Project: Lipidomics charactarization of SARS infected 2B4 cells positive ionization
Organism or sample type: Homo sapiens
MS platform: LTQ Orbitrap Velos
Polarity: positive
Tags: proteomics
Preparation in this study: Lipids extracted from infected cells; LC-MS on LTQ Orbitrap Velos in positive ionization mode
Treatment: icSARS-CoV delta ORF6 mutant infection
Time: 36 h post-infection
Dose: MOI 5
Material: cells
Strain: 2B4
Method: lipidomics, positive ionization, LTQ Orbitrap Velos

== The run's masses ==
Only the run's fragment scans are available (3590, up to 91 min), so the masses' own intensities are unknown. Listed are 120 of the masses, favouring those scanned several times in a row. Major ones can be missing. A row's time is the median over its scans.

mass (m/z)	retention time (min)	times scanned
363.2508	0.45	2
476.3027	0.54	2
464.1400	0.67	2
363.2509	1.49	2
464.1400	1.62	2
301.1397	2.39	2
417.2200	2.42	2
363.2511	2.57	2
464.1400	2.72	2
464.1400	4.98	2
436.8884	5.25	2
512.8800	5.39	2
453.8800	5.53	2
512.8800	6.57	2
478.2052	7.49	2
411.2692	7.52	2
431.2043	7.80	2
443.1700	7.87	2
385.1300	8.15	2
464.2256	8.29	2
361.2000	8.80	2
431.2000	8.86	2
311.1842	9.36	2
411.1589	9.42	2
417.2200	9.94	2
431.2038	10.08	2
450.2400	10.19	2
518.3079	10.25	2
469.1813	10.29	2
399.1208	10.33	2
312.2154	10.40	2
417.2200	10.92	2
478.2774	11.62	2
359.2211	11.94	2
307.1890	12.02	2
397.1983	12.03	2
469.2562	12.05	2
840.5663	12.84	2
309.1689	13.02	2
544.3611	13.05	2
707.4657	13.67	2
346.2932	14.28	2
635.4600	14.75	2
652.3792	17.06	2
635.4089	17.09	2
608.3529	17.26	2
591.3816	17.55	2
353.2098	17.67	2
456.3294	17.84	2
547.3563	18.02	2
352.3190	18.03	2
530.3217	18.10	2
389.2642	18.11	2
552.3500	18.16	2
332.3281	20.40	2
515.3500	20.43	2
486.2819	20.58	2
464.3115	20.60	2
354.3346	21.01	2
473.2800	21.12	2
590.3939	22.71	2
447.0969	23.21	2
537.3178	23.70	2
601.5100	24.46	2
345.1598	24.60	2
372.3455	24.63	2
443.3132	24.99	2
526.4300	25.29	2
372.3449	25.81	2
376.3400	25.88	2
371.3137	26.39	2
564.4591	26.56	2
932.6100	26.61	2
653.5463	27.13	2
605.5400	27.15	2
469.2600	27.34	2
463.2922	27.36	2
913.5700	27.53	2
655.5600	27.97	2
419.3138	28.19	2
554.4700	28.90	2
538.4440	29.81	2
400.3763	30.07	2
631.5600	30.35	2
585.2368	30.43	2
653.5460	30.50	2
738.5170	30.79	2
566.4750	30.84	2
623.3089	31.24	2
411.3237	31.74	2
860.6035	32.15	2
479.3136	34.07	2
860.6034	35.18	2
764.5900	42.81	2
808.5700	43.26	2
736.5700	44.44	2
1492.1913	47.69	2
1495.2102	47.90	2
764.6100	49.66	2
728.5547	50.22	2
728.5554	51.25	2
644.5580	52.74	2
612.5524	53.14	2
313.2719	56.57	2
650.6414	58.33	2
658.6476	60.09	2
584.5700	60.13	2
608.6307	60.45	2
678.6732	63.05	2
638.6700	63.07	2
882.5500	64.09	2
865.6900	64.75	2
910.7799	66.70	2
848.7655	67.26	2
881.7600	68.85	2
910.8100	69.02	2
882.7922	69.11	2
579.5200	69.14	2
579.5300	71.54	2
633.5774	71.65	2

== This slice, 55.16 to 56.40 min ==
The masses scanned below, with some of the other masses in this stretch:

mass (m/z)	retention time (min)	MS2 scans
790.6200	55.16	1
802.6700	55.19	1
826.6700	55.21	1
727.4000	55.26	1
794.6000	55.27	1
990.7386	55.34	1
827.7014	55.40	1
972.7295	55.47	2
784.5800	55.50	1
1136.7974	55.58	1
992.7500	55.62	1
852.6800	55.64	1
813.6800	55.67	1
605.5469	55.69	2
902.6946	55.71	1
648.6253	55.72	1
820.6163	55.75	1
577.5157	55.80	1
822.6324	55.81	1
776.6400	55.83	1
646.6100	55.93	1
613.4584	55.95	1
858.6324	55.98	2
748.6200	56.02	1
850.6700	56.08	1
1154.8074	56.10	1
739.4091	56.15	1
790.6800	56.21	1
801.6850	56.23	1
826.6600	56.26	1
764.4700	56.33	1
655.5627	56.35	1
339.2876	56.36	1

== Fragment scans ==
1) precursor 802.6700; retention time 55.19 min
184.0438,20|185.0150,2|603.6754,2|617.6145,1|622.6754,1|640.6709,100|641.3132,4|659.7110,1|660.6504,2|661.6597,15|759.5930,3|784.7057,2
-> Probably HexCer 40:0;O3, C46H91NO9, as [M+H]+. This scan alone may not settle the call.
Assigned peaks:
184.0438 C4H10NO7+

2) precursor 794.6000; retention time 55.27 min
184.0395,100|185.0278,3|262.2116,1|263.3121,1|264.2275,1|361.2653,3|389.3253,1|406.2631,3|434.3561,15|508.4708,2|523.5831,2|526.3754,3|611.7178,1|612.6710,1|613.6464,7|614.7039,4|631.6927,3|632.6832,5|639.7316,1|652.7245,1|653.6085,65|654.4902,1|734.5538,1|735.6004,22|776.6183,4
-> Ion formula probably C46H85NO7P+. This scan alone may not settle the call.

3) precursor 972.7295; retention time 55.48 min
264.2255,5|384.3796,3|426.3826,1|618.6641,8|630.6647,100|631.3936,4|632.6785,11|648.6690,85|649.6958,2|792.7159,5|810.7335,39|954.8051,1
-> Composition C54H102NO13+; not identified further. This scan alone may not settle the call.

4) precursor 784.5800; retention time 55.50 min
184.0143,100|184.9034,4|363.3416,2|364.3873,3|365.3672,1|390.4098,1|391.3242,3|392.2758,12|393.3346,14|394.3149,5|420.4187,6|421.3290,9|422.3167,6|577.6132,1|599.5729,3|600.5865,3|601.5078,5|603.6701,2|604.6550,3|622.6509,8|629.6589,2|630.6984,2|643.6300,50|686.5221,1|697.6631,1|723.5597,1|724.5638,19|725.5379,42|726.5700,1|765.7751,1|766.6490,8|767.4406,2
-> Ion formula probably C44H83NO8P+.

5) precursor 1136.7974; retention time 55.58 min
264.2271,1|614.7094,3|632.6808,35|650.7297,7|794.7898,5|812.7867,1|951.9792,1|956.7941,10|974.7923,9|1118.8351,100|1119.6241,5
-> Ion formula probably C60H114NO18+. This scan alone may not settle the call. Much of the strong signal is not assigned to this ion.

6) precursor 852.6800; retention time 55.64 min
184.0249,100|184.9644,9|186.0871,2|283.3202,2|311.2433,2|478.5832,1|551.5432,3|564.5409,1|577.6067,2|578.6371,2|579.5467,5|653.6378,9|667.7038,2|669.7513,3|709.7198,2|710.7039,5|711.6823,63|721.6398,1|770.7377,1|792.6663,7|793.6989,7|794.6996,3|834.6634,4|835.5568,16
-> Ion formula probably C50H95NO7P+. This scan alone may not settle the call.

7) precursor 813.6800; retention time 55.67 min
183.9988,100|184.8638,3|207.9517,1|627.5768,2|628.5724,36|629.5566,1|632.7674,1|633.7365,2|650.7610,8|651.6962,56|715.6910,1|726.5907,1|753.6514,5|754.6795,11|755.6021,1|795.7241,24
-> Ion formula probably C47H94N2O6P+.
Assigned peaks:
183.9988 C3H7NO6P+
651.6962 C44H91O2+
753.6514 C46H90O5P+
754.6795 C46H93NO4P+

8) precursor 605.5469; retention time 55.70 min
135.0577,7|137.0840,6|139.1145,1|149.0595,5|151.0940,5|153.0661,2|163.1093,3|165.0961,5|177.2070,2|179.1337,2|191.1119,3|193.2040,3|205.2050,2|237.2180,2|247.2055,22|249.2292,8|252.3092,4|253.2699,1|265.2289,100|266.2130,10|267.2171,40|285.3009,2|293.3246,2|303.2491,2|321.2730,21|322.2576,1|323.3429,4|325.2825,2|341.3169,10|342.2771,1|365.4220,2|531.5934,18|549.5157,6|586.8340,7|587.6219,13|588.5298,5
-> Ion formula probably C39H73O4+. This scan alone may not settle the call.

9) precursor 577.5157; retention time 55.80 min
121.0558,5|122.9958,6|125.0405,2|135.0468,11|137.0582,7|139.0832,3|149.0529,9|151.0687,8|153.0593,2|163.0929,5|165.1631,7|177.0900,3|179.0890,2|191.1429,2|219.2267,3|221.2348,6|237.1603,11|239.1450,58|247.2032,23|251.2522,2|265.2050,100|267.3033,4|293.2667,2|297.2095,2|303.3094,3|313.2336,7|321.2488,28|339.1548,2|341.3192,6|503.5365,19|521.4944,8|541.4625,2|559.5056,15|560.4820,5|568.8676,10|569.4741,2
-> Ion formula probably C37H69O4+.

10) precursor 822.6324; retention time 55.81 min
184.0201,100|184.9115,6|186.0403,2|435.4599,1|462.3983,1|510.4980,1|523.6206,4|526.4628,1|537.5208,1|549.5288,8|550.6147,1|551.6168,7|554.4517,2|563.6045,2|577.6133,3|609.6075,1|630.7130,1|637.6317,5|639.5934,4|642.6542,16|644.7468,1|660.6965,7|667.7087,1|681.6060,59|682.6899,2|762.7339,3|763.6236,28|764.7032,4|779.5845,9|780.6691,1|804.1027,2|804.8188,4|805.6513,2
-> Ion formula probably C48H89NO7P+.
Assigned peaks:
642.6542 C44H84NO+
763.6236 C46H86NO5P+•

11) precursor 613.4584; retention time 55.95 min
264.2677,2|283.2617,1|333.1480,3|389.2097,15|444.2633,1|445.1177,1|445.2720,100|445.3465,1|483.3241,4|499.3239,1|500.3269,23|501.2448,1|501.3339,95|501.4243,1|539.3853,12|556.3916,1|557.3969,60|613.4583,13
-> Precursor loses C4H8 to 557.3969. Candidate ion formulas, none certain: C42H61O3+ 0.73. The first would be C42H60O3 as [M+H]+. If C42H61O3+: assigned ions: 557.3969 C38H53O3+, 539.3853 C38H51O2+, 501.3339 C34H45O3+, 483.3241 C34H43O2+, 445.2720 C30H37O3+, 389.2097 C26H29O3+. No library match.

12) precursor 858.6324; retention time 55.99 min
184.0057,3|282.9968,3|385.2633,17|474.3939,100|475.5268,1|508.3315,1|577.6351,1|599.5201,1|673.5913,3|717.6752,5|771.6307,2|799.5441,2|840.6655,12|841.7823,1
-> Composition C51H89NO7P+; not identified further. Likely class: Glycerophospholipids. This scan alone may not settle the call.
Assigned peaks:
474.3939 C30H52NO3+

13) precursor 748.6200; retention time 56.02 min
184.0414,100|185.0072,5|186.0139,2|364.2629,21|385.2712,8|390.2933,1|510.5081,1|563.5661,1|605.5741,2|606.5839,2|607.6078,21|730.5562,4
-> Ion formula probably C42H87NO7P+. This scan alone may not settle the call. Much of the strong signal is not assigned to this ion.

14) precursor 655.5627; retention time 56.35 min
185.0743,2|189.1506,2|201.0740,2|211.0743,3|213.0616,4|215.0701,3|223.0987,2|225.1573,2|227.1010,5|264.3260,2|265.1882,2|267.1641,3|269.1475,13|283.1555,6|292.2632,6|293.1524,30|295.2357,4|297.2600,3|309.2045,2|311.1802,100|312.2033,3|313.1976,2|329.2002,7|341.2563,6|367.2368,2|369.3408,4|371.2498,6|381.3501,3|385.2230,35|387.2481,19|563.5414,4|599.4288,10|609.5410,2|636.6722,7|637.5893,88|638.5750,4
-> Composition C43H75O4+; not identified further. This scan alone may not settle the call.

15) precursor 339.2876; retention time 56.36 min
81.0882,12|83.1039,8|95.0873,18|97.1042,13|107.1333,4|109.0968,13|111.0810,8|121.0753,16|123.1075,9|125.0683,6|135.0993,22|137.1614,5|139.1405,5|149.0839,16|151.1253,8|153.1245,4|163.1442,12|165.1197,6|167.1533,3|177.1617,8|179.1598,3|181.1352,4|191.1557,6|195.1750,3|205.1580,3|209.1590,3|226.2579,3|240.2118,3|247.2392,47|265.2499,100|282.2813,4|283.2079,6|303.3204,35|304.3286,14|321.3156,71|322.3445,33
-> Ion formula probably C21H39O3+. Much of the strong signal is not assigned to this ion.

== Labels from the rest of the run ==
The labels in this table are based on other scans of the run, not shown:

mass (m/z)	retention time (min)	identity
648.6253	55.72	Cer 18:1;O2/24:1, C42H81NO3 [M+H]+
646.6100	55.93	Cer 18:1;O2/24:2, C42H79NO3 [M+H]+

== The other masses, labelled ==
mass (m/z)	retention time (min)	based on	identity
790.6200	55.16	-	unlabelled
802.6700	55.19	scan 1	likely HexCer 40:0;O3, C46H91NO9 [M+H]+
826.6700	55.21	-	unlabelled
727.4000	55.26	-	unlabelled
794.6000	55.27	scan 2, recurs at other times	tentatively C46H85NO7P+ (perhaps background, or a peak's tail)
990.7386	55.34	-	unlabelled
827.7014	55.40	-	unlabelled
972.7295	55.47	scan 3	probably C54H102NO13+
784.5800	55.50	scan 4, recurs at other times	tentatively C44H83NO8P+ (perhaps background, or a peak's tail)
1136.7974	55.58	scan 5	tentatively C60H114NO18+ (the spectrum may be mixed)
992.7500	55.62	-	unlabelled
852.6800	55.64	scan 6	tentatively C50H95NO7P+
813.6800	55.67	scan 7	tentatively C47H94N2O6P+
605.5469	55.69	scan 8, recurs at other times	tentatively C39H73O4+ (perhaps background, or a peak's tail)
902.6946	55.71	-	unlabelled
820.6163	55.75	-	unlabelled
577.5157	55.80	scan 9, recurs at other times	tentatively C37H69O4+ (perhaps background, or a peak's tail)
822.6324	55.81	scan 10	tentatively C48H89NO7P+
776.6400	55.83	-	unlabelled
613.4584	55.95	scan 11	unlabelled
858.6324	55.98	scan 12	probably C51H89NO7P+
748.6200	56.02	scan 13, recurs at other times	tentatively C42H87NO7P+ (the spectrum may be mixed) (perhaps background, or a peak's tail)
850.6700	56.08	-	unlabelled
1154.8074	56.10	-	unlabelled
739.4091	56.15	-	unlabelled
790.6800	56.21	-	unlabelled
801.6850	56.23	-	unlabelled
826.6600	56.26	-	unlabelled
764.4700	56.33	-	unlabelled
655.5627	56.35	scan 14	probably C43H75O4+
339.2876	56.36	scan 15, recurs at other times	tentatively C21H39O3+ (the spectrum may be mixed) (perhaps background, or a peak's tail)